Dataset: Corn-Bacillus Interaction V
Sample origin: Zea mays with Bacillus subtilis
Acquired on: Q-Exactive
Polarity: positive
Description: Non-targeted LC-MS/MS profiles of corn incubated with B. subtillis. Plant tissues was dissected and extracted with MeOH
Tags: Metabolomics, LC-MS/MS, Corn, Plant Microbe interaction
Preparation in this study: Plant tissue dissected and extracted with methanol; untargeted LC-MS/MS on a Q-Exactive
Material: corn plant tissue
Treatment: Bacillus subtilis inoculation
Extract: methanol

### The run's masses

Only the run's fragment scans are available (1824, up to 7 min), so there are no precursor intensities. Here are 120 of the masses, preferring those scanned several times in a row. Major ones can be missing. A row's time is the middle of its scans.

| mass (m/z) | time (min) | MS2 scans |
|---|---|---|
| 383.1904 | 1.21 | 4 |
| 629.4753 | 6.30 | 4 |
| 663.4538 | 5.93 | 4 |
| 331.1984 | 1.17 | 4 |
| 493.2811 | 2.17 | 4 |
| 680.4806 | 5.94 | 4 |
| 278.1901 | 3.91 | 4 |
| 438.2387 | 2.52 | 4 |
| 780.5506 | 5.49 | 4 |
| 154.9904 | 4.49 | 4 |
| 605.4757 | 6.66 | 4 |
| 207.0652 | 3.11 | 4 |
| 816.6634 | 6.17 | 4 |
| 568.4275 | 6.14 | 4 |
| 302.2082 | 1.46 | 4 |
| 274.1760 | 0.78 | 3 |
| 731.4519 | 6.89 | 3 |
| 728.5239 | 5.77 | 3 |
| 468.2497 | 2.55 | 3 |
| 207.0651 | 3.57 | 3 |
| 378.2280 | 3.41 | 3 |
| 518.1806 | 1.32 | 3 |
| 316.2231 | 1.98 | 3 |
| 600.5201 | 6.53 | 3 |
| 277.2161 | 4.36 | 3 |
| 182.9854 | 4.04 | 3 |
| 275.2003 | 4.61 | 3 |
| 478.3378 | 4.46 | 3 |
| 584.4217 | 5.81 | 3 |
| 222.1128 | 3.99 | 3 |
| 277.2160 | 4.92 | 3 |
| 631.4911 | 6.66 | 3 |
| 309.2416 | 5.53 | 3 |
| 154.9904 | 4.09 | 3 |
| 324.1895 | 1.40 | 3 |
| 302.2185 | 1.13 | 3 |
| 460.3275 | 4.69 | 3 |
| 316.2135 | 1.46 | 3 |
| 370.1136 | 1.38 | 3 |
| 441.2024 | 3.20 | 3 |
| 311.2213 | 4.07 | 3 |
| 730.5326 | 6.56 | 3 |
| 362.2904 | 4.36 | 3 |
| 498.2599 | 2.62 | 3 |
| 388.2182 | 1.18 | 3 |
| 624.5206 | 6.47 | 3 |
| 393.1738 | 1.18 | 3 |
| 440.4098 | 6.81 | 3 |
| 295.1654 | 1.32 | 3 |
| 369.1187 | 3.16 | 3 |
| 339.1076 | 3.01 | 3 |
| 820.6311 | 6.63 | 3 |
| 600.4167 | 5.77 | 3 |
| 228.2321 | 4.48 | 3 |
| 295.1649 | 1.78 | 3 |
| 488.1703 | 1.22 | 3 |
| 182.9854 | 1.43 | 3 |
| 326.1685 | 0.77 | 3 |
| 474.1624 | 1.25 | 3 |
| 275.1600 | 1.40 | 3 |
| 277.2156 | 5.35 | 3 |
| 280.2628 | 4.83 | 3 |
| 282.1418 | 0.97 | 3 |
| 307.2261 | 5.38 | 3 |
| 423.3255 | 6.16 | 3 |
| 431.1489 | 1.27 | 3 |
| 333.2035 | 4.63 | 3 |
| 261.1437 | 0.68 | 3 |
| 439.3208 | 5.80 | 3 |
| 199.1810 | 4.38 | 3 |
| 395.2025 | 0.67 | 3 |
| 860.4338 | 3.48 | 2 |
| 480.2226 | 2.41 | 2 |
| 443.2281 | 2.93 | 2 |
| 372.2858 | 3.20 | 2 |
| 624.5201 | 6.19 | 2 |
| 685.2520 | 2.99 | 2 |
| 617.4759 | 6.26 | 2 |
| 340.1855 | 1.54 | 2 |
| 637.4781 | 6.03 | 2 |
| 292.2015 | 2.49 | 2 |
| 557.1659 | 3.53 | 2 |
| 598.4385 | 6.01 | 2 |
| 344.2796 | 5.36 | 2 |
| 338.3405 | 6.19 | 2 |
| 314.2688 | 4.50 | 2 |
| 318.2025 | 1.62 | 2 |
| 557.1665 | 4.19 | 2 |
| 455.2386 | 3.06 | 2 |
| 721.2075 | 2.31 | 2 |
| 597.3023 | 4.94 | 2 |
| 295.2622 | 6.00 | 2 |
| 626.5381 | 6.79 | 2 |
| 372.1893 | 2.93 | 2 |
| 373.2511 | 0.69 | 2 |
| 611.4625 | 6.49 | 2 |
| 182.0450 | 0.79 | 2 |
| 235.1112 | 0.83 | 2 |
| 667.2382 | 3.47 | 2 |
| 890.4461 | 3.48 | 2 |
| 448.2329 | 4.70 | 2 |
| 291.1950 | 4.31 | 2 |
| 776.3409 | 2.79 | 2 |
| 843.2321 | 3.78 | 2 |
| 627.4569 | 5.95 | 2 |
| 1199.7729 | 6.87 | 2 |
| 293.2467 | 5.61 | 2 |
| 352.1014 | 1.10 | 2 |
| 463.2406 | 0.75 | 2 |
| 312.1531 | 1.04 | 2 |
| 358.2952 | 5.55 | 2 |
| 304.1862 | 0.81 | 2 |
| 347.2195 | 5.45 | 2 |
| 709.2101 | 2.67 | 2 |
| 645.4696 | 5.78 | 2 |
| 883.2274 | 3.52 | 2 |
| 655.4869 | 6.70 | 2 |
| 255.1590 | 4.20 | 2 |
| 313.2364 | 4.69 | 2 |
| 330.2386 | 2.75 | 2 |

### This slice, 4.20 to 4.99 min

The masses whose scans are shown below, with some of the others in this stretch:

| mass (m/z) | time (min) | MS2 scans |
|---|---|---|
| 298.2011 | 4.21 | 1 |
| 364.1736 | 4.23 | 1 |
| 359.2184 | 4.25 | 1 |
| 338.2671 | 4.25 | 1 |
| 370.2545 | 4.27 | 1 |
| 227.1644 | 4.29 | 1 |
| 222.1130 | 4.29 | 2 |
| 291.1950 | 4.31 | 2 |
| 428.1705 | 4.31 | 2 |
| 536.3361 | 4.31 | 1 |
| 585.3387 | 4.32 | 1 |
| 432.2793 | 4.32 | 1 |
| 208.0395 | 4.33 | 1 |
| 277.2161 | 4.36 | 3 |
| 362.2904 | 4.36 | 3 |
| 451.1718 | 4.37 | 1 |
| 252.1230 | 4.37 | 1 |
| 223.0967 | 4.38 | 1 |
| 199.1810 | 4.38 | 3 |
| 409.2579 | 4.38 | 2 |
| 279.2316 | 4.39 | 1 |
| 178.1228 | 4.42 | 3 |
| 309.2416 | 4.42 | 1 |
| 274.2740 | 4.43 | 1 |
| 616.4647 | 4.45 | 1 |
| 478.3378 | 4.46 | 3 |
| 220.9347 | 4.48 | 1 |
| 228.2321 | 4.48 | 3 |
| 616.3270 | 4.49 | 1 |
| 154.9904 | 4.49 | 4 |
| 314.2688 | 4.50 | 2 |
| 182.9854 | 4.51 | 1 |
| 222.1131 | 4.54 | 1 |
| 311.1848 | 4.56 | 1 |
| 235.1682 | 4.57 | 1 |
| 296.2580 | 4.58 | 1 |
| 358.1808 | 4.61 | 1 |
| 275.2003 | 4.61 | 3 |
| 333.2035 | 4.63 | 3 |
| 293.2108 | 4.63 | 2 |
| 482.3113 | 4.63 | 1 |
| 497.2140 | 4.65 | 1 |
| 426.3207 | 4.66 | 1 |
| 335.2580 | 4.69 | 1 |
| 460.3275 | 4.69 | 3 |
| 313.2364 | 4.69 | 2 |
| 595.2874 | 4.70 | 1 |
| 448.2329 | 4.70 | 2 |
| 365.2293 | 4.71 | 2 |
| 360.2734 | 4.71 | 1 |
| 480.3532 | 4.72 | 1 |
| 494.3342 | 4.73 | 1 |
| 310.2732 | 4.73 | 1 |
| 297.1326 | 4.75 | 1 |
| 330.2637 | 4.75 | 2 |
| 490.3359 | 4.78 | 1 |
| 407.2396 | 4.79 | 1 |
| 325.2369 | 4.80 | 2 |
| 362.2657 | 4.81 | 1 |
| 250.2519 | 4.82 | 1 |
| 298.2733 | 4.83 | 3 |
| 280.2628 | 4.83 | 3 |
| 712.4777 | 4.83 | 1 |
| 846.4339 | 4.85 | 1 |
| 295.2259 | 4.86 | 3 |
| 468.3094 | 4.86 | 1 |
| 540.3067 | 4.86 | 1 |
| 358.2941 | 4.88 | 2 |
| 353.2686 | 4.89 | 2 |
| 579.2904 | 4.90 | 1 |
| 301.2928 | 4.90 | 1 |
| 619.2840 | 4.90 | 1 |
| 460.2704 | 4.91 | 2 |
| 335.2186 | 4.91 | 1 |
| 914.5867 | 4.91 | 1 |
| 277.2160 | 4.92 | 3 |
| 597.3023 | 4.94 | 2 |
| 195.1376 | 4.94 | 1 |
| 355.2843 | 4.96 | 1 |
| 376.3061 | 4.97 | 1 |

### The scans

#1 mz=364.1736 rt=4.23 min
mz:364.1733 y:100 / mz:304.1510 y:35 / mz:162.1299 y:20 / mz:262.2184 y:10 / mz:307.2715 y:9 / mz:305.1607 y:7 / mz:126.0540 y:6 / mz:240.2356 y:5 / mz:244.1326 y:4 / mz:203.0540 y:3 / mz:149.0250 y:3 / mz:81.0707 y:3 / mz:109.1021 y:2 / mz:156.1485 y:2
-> Ion formula probably C17H27NNaO6+. A better scan would help confirm this.
Peak formulas, by exact mass: 364.1733 C17H27NNaO6+ (precursor) | 304.1510 C15H23NNaO4+ loss of C2H4O2 | 126.0540 C6H8NO2+ | 109.1021 C8H13+ | 81.0707 C6H9+

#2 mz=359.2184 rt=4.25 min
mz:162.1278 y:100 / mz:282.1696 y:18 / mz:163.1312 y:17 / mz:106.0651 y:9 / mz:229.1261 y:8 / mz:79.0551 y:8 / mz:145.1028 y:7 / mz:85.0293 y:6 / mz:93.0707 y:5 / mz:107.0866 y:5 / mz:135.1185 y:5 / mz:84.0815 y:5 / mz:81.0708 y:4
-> Ion formula probably C20H32NaO4+. Another ion of the same compound would help confirm this. Much of the strong signal is not assigned to this ion.

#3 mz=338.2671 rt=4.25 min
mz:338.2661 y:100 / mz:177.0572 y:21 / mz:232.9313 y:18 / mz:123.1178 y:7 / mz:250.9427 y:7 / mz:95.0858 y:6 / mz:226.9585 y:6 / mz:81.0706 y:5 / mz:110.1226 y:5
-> Small ions: 123.1178 C9H15+, 95.0858 C7H11+, 81.0706 C6H9+.

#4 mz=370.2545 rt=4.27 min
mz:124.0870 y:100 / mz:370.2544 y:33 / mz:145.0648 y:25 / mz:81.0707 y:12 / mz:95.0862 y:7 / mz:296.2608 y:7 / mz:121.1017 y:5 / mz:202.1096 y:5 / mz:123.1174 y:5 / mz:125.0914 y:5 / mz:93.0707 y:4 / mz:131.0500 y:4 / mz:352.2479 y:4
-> Small ions: 121.1017 C9H13+, 95.0862 C7H11+, 81.0707 C6H9+.

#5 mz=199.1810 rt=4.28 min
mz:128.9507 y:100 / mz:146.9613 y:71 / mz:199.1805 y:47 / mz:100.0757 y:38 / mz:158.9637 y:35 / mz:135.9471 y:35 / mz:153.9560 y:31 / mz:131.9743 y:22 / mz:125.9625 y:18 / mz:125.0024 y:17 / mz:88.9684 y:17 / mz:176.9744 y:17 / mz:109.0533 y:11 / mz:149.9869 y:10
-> Ion formula probably C11H23N2O+. This spectrum alone may not be enough to confirm it. Much of the strong signal is not assigned to this ion.

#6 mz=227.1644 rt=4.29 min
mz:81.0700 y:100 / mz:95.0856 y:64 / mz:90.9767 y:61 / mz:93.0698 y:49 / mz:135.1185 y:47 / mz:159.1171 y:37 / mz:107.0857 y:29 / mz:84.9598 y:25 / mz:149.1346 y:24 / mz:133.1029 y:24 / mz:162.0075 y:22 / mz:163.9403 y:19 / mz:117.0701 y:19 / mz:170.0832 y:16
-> Likely formula C13H22O3 ([M+H]+, ion C13H23O3+). A better scan would help confirm this.
Peak formulas, by exact mass: 159.1171 C12H15+ | 117.0701 C9H9+ | 107.0857 C8H11+ | 95.0856 C7H11+ | 93.0698 C7H9+ | 81.0700 C6H9+

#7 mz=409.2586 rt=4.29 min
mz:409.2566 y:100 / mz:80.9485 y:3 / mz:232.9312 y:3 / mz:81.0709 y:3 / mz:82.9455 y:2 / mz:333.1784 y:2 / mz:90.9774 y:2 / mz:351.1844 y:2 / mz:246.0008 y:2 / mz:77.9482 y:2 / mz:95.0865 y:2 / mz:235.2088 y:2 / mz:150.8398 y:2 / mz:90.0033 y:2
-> Ion formula probably C23H37O6+. A better scan would help confirm this.

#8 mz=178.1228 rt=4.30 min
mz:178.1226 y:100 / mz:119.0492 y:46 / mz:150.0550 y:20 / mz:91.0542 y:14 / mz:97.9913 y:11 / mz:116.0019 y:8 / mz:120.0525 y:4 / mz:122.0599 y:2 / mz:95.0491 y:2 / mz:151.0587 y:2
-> Ion formula C11H16NO+; adduct and structure open.
Peak formulas, by exact mass: 178.1226 C11H16NO+ (precursor) | 122.0599 C7H8NO+ loss of C4H8 | 119.0492 C8H7O+ loss of C3H9N | 95.0491 C6H7O+ loss of C5H9N | 91.0542 C7H7+ loss of C4H9NO

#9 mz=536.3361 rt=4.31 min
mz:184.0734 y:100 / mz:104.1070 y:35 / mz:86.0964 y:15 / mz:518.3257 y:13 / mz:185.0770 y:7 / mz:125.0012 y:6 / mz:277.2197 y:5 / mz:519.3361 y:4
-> Tentatively the lipid LPC 18:2;O (C26H50NO8P, [M+H]+).
Peak formulas, by exact mass: 518.3257 C26H49NO7P+ loss of H2O | 184.0734 C5H15NO4P+ | 104.1070 C5H14NO+ | 86.0964 C5H12N+

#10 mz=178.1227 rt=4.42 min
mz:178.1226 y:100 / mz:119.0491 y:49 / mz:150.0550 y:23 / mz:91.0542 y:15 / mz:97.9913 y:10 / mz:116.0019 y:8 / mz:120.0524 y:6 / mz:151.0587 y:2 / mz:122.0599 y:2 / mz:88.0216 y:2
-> Ion formula C11H16NO+; adduct and structure open.
Peak formulas, by exact mass: 178.1226 C11H16NO+ (precursor) | 122.0599 C7H8NO+ loss of C4H8 | 119.0491 C8H7O+ loss of C3H9N | 91.0542 C7H7+ loss of C4H9NO

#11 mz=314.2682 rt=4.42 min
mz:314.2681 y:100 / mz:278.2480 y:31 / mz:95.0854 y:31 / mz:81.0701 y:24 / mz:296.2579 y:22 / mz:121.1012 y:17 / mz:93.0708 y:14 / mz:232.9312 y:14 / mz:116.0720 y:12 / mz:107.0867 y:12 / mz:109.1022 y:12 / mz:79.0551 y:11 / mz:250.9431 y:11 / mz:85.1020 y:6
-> Ion formula C18H36NO3+; adduct and structure open.
Peak formulas, by exact mass: 314.2681 C18H36NO3+ (precursor) | 296.2579 C18H34NO2+ loss of H2O | 278.2480 C18H32NO+ loss of 2 H2O | 121.1012 C9H13+ | 109.1022 C8H13+ | 95.0854 C7H11+ | 93.0708 C7H9+ | 85.1020 C6H13+ | 81.0701 C6H9+ | 79.0551 C6H7+

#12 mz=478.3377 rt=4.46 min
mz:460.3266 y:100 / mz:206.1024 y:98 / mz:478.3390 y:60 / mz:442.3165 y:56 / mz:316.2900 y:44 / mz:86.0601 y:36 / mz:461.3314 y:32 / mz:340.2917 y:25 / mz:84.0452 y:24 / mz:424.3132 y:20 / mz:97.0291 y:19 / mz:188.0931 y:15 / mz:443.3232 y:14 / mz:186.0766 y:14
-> Likely formula C24H47NO8 ([M+H]+, ion C24H48NO8+).
Peak formulas, by exact mass: 478.3390 C24H48NO8+ (precursor) | 460.3266 C24H46NO7+ loss of H2O | 442.3165 C24H44NO6+ loss of 2 H2O | 206.1024 C8H16NO5+ | 188.0931 C8H14NO4+ | 186.0766 C8H12NO4+ | 97.0291 C5H5O2+ | 86.0601 C4H8NO+ | 84.0452 C4H6NO+

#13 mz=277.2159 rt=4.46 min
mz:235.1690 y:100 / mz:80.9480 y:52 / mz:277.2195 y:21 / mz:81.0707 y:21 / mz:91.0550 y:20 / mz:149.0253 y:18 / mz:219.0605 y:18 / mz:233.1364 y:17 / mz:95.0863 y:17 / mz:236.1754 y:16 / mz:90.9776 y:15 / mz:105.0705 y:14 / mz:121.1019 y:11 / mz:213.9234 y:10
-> Ion formula C18H29O2+; adduct and structure open.
Peak formulas, by exact mass: 277.2195 C18H29O2+ (precursor) | 235.1690 C15H23O2+ loss of C3H6 | 121.1019 C9H13+ | 105.0705 C8H9+ | 95.0863 C7H11+ | 91.0550 C7H7+ | 81.0707 C6H9+

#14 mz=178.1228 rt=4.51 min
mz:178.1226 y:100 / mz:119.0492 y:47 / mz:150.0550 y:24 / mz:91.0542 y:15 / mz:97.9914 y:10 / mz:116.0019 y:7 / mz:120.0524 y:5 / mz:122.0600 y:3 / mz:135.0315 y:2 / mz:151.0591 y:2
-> Ion formula C11H16NO+; adduct and structure open.
Peak formulas, by exact mass: 178.1226 C11H16NO+ (precursor) | 122.0600 C7H8NO+ loss of C4H8 | 119.0492 C8H7O+ loss of C3H9N | 91.0542 C7H7+ loss of C4H9NO

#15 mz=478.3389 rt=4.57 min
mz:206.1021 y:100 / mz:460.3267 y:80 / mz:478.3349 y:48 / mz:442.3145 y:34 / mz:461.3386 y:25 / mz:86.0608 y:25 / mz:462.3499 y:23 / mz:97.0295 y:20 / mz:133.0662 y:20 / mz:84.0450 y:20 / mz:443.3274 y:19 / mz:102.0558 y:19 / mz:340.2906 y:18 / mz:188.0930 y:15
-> Likely formula C24H47NO8 ([M+H]+, ion C24H48NO8+).
Peak formulas, by exact mass: 478.3349 C24H48NO8+ (precursor) | 460.3267 C24H46NO7+ loss of H2O | 442.3145 C24H44NO6+ loss of 2 H2O | 206.1021 C8H16NO5+ | 188.0930 C8H14NO4+ | 102.0558 C4H8NO2+ | 97.0295 C5H5O2+ | 86.0608 C4H8NO+ | 84.0450 C4H6NO+

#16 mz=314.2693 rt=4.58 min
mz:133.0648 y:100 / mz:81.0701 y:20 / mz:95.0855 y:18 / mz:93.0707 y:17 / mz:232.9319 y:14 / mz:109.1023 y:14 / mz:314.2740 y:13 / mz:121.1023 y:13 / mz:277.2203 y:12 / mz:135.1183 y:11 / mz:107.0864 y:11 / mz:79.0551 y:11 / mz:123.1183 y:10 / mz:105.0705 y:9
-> Ion formula probably C18H36NO3+.
Peak formulas, by exact mass: 133.0648 C9H9O+ | 121.1023 C9H13+ | 109.1023 C8H13+ | 107.0864 C8H11+ | 105.0705 C8H9+ | 95.0855 C7H11+ | 93.0707 C7H9+ | 81.0701 C6H9+ | 79.0551 C6H7+

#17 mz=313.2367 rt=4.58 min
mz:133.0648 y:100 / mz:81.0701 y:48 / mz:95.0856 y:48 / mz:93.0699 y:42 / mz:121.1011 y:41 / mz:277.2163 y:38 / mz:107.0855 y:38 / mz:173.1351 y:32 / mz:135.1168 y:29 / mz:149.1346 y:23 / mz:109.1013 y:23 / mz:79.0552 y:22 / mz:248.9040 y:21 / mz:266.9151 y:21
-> Ion formula C18H33O4+; adduct and structure open.
Peak formulas, by exact mass: 277.2163 C18H29O2+ loss of 2 H2O | 135.1168 C10H15+ | 133.0648 C9H9O+ | 121.1011 C9H13+ | 109.1013 C8H13+ | 107.0855 C8H11+ | 95.0856 C7H11+ | 93.0699 C7H9+ | 81.0701 C6H9+ | 79.0552 C6H7+

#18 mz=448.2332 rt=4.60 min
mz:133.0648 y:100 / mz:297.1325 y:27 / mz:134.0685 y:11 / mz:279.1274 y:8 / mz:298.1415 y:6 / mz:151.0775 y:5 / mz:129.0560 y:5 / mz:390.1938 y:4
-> Likely formula C24H30O7 ([M+NH4]+, ion C24H34NO7+).
Peak formulas, by exact mass: 390.1938 C21H28NO6+ loss of C3H6O | 297.1325 C15H21O6+ | 133.0648 C9H9O+

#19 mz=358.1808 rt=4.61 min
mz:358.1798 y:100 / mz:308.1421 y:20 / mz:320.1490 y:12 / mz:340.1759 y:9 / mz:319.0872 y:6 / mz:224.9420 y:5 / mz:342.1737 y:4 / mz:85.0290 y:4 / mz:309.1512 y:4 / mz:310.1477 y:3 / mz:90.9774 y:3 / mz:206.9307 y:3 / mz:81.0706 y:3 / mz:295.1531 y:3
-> Small ions: 85.0290 C4H5O2+, 81.0706 C6H9+.

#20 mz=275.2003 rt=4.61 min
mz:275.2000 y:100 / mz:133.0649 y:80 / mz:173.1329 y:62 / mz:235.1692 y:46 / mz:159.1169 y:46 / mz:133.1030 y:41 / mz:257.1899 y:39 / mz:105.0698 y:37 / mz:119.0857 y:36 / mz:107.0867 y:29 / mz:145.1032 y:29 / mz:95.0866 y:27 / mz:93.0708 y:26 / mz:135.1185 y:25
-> Ion formula C18H27O2+; adduct and structure open.
Peak formulas, by exact mass: 275.2000 C18H27O2+ (precursor) | 257.1899 C18H25O+ loss of H2O | 235.1692 C15H23O2+ loss of C3H4 | 173.1329 C13H17+ | 159.1169 C12H15+ | 133.0649 C9H9O+ | 119.0857 C9H11+ | 107.0867 C8H11+ | 105.0698 C8H9+ | 95.0866 C7H11+ | 93.0708 C7H9+

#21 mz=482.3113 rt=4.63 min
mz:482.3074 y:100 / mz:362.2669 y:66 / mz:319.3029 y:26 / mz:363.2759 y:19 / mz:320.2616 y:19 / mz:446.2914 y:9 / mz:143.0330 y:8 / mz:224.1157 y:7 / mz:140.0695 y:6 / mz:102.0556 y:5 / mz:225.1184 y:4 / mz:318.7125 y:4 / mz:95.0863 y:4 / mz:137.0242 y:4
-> Ion formula probably C24H45NNaO7+. Another ion of the same compound would help confirm this.
Peak formulas, by exact mass: 482.3074 C24H45NNaO7+ (precursor) | 363.2759 C19H39O6+ | 143.0330 C6H7O4+ | 140.0695 C7H10NO2+ | 137.0242 C7H5O3+ | 102.0556 C4H8NO2+ | 95.0863 C7H11+

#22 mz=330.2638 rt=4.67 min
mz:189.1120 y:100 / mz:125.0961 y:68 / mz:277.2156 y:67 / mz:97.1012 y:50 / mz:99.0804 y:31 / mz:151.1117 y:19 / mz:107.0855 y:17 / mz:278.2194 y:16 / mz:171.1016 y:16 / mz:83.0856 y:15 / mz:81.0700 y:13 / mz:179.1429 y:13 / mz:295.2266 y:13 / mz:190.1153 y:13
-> Likely formula C18H32O4 ([M+NH4]+, ion C18H36NO4+). Class: Fatty Acyls.
Peak formulas, by exact mass: 295.2266 C18H31O3+ loss of H2O + NH3 | 277.2156 C18H29O2+ loss of 2 H2O + NH3 | 189.1120 C9H17O4+ | 179.1429 C12H19O+ | 171.1016 C9H15O3+ | 151.1117 C10H15O+ | 125.0961 C8H13O+ | 107.0855 C8H11+ | 99.0804 C6H11O+ | 97.1012 C7H13+ | 83.0856 C6H11+ | 81.0700 C6H9+

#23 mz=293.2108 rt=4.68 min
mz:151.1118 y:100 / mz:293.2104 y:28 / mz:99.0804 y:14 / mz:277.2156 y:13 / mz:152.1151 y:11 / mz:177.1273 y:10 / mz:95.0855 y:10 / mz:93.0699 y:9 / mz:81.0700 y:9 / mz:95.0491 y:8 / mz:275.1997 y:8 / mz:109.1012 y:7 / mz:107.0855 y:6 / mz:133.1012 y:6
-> Ion formula C18H29O3+; adduct and structure open.
Peak formulas, by exact mass: 293.2104 C18H29O3+ (precursor) | 275.1997 C18H27O2+ loss of H2O | 177.1273 C12H17O+ | 151.1118 C10H15O+ | 133.1012 C10H13+ | 109.1012 C8H13+ | 107.0855 C8H11+ | 99.0804 C6H11O+ | 95.0855 C7H11+ | 95.0491 C6H7O+ | 93.0699 C7H9+ | 81.0700 C6H9+

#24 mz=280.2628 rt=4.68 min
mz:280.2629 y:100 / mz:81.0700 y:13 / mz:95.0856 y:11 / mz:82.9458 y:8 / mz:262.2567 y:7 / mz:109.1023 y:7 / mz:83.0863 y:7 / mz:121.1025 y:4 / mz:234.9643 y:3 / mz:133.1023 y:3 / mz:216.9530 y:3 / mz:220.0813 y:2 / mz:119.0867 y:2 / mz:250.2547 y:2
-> Ion formula C18H34NO+; adduct and structure open.
Peak formulas, by exact mass: 280.2629 C18H34NO+ (precursor) | 250.2547 C17H32N+ loss of CH2O | 133.1023 C10H13+ | 119.0867 C9H11+ | 109.1023 C8H13+ | 95.0856 C7H11+ | 83.0863 C6H11+ | 81.0700 C6H9+

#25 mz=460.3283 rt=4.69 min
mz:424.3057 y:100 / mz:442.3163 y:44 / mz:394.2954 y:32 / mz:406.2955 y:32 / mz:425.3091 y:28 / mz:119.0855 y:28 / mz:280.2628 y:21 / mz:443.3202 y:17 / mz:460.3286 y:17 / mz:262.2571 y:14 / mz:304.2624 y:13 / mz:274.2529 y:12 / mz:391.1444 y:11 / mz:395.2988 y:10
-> Ion formula C24H46NO7+; adduct and structure open.
Peak formulas, by exact mass: 460.3286 C24H46NO7+ (precursor) | 442.3163 C24H44NO6+ loss of H2O | 424.3057 C24H42NO5+ loss of 2 H2O | 406.2955 C24H40NO4+ loss of 3 H2O | 394.2954 C23H40NO4+ | 280.2628 C18H34NO+ | 119.0855 C9H11+

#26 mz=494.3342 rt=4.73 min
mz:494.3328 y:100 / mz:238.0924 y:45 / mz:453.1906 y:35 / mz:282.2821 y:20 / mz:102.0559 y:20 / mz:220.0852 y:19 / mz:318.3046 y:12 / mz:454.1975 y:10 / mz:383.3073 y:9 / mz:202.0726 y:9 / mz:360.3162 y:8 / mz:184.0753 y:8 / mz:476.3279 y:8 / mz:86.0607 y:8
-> Mass differences fit C6H8O6 to 318.3046. Small ions: 102.0559 C4H8NO2+, 86.0607 C4H8NO+.

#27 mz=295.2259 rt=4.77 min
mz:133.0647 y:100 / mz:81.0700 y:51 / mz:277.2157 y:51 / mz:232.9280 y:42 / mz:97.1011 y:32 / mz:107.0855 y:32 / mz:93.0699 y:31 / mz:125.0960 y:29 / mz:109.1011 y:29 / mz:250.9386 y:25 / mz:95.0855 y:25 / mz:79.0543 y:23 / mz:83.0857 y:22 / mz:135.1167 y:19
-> Ion formula C18H31O3+; adduct and structure open.
Peak formulas, by exact mass: 277.2157 C18H29O2+ loss of H2O | 135.1167 C10H15+ | 133.0647 C9H9O+ | 125.0960 C8H13O+ | 109.1011 C8H13+ | 107.0855 C8H11+ | 97.1011 C7H13+ | 95.0855 C7H11+ | 93.0699 C7H9+ | 83.0857 C6H11+ | 81.0700 C6H9+ | 79.0543 C6H7+

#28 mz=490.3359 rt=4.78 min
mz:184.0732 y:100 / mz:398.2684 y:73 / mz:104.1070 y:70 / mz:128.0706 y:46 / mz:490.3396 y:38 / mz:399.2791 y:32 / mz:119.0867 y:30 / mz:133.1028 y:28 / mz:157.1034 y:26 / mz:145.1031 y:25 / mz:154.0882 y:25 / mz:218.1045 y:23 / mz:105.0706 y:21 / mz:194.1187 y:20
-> Small ions: 119.0867 C9H11+, 105.0706 C8H9+, 104.1070 C5H14NO+. Often a marker: 104.1070 (choline); isomers are possible.

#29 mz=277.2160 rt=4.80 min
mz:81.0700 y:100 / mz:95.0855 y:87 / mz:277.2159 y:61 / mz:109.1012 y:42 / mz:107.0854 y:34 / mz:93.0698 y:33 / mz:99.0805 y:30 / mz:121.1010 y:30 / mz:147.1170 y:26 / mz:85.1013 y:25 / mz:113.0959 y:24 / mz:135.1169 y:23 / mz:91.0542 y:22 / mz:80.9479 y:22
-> Ion formula C18H29O2+; adduct and structure open.
Peak formulas, by exact mass: 277.2159 C18H29O2+ (precursor) | 147.1170 C11H15+ | 135.1169 C10H15+ | 121.1010 C9H13+ | 113.0959 C7H13O+ | 109.1012 C8H13+ | 107.0854 C8H11+ | 99.0805 C6H11O+ | 95.0855 C7H11+ | 93.0698 C7H9+ | 91.0542 C7H7+ | 85.1013 C6H13+ | 81.0700 C6H9+

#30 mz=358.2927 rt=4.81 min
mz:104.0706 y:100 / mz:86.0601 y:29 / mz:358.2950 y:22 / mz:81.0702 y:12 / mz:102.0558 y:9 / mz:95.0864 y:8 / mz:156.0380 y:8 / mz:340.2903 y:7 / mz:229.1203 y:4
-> Ion formula probably C20H40NO4+.
Peak formulas, by exact mass: 358.2950 C20H40NO4+ (precursor) | 104.0706 C4H10NO2+ | 102.0558 C4H8NO2+ | 95.0864 C7H11+ | 86.0601 C4H8NO+ | 81.0702 C6H9+

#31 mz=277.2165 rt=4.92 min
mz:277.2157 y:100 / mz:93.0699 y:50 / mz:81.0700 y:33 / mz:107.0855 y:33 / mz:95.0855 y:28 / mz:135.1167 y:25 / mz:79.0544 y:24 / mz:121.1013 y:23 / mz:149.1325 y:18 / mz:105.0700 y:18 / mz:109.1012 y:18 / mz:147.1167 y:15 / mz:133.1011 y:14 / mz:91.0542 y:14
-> Ion formula C18H29O2+; adduct and structure open.
Peak formulas, by exact mass: 277.2157 C18H29O2+ (precursor) | 149.1325 C11H17+ | 147.1167 C11H15+ | 135.1167 C10H15+ | 133.1011 C10H13+ | 121.1013 C9H13+ | 109.1012 C8H13+ | 107.0855 C8H11+ | 105.0700 C8H9+ | 95.0855 C7H11+ | 93.0699 C7H9+ | 91.0542 C7H7+ | 81.0700 C6H9+ | 79.0544 C6H7+

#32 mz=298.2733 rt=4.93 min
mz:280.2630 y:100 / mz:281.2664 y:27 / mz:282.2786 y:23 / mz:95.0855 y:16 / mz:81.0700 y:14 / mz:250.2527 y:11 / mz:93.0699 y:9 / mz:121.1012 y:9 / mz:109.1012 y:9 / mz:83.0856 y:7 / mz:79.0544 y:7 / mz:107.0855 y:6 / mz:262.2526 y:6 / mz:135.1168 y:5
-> Ion formula C18H36NO2+; adduct and structure open.
Peak formulas, by exact mass: 280.2630 C18H34NO+ loss of H2O | 262.2526 C18H32N+ loss of 2 H2O | 250.2527 C17H32N+ loss of CH4O2 | 135.1168 C10H15+ | 121.1012 C9H13+ | 109.1012 C8H13+ | 107.0855 C8H11+ | 95.0855 C7H11+ | 93.0699 C7H9+ | 83.0856 C6H11+ | 81.0700 C6H9+ | 79.0544 C6H7+

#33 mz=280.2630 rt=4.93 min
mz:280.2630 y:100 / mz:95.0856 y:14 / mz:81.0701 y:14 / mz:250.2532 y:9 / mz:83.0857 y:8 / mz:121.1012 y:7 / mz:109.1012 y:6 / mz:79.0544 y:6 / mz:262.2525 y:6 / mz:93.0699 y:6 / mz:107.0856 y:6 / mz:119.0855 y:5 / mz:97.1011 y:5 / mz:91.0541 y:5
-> Ion formula C18H34NO+; adduct and structure open.
Peak formulas, by exact mass: 280.2630 C18H34NO+ (precursor) | 262.2525 C18H32N+ loss of H2O | 250.2532 C17H32N+ loss of CH2O | 121.1012 C9H13+ | 119.0855 C9H11+ | 109.1012 C8H13+ | 107.0856 C8H11+ | 97.1011 C7H13+ | 95.0856 C7H11+ | 93.0699 C7H9+ | 91.0541 C7H7+ | 83.0857 C6H11+ | 81.0701 C6H9+ | 79.0544 C6H7+

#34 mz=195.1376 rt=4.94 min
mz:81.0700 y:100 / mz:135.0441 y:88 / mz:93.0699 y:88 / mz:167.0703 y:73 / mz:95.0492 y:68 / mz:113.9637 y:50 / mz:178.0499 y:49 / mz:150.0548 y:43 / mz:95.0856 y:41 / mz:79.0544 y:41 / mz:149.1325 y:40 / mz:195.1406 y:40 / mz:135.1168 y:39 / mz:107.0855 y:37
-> Ion formula C12H19O2+; adduct and structure open.
Peak formulas, by exact mass: 149.1325 C11H17+ loss of CH2O2 | 135.1168 C10H15+ loss of C2H4O2 | 107.0855 C8H11+ loss of C4H8O2 | 95.0856 C7H11+ | 95.0492 C6H7O+ | 93.0699 C7H9+ | 81.0700 C6H9+ | 79.0544 C6H7+

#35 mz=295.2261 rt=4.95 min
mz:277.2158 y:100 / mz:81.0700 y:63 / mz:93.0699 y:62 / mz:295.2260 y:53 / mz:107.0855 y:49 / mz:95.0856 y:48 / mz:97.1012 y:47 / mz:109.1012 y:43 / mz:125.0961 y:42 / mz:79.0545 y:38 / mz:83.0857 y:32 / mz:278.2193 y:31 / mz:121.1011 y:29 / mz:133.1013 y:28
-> Ion formula C18H31O3+; adduct and structure open.
Peak formulas, by exact mass: 295.2260 C18H31O3+ (precursor) | 277.2158 C18H29O2+ loss of H2O | 133.1013 C10H13+ | 125.0961 C8H13O+ | 121.1011 C9H13+ | 109.1012 C8H13+ | 107.0855 C8H11+ | 97.1012 C7H13+ | 95.0856 C7H11+ | 93.0699 C7H9+ | 83.0857 C6H11+ | 81.0700 C6H9+ | 79.0545 C6H7+

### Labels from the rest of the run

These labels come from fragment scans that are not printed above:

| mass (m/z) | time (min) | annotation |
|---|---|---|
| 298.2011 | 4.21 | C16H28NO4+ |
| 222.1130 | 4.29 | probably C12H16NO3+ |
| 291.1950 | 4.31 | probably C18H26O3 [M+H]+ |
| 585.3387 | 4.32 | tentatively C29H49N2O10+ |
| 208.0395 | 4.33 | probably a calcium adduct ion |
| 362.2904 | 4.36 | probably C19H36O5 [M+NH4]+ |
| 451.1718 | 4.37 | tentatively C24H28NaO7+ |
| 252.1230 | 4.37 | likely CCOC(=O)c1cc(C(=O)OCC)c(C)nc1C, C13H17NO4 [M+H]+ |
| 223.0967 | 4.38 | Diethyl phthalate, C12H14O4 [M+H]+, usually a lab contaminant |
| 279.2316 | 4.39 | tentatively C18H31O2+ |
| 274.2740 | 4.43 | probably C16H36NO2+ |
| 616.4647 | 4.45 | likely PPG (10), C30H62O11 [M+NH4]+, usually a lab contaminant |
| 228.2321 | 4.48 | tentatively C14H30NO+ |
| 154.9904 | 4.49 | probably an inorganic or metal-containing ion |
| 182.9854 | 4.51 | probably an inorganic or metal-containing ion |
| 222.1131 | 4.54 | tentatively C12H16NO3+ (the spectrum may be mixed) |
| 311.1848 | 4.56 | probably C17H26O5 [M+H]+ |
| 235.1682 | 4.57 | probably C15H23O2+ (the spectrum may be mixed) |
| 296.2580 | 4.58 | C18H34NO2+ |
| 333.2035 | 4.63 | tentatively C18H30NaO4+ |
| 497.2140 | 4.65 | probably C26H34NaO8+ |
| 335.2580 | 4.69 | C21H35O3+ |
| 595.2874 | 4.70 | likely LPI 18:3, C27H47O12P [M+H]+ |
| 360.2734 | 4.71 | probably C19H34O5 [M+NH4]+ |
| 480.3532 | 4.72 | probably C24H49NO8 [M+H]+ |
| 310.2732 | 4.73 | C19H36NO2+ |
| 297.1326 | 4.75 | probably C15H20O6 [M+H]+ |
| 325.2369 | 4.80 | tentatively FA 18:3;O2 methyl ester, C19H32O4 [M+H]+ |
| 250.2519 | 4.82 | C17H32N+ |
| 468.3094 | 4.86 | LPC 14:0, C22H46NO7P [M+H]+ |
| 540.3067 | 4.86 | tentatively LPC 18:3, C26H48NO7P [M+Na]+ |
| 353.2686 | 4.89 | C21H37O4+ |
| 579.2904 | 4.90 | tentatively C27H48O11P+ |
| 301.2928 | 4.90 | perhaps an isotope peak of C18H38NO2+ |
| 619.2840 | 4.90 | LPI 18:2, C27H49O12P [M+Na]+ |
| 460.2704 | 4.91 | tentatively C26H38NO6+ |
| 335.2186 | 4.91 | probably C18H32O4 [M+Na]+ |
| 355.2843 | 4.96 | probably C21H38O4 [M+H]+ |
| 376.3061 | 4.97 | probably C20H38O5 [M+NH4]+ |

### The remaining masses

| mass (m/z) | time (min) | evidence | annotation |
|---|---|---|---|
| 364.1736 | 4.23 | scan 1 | tentatively C17H27NNaO6+ |
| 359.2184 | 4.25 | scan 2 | tentatively C20H32NaO4+ (the spectrum may be mixed) |
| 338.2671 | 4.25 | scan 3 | unlabelled |
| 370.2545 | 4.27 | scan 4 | unlabelled |
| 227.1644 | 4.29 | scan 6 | probably C13H22O3 [M+H]+ |
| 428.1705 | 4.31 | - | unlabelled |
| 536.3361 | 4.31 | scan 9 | tentatively LPC 18:2;O, C26H50NO8P [M+H]+ |
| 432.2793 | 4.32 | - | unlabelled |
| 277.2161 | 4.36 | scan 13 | C18H29O2+ |
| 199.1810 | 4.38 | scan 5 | tentatively C11H23N2O+ (the spectrum may be mixed) |
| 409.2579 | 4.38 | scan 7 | tentatively C23H37O6+ |
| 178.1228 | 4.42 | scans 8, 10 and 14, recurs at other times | C11H16NO+ (perhaps background, or a peak's tail) |
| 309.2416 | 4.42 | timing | probably [M+H-2H2O]+ of the molecule that gives 362.2904 (C19H36O5) |
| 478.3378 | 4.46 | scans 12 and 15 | probably C24H47NO8 [M+H]+ |
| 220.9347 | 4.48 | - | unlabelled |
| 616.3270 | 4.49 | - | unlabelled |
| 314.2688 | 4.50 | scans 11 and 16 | C18H36NO3+ |
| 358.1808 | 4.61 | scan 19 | unlabelled |
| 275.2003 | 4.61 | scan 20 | C18H27O2+ |
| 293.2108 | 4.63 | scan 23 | C18H29O3+ |
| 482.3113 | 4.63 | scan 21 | tentatively C24H45NNaO7+ |
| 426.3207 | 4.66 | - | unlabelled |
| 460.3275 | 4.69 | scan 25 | C24H46NO7+ |
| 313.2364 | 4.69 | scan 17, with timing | probably [M+H]+ of the molecule that gives 330.2637 (C18H32O4) |
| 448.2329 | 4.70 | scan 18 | probably C24H30O7 [M+NH4]+ |
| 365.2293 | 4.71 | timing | probably [M+Na]+ of the molecule that gives 360.2734 (C19H34O5) |
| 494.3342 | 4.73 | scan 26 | unlabelled |
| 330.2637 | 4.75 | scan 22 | probably C18H32O4 [M+NH4]+ |
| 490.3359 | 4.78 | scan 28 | unlabelled |
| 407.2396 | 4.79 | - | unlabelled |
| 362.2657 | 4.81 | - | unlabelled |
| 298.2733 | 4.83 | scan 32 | C18H36NO2+ |
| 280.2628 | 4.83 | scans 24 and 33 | C18H34NO+ |
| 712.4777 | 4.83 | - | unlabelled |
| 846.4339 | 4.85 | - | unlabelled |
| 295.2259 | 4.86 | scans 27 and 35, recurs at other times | C18H31O3+ (perhaps background, or a peak's tail) |
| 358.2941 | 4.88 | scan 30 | tentatively C20H40NO4+ |
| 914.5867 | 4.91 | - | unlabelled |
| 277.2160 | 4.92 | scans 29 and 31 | C18H29O2+ |
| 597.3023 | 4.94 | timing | probably [M+H]+ of the molecule that gives 619.2840 (LPI 18:2) |
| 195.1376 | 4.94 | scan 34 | C12H19O2+ |

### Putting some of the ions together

- At 4.36 min, 2 masses probably come from one molecule, C19H36O5: 362.2904 [M+NH4]+ and 309.2416 [M+H-2H2O]+.
- At 4.71 min, 2 masses probably come from one molecule, C19H34O5: 360.2734 [M+NH4]+ and 365.2293 [M+Na]+.
- At 4.75 min, 2 masses probably come from one molecule, C18H32O4: 330.2637 [M+NH4]+ and 313.2364 [M+H]+.
- At 4.90 min, 2 masses probably come from one molecule, LPI 18:2 (C27H49O12P): 619.2840 [M+Na]+ and 597.3023 [M+H]+.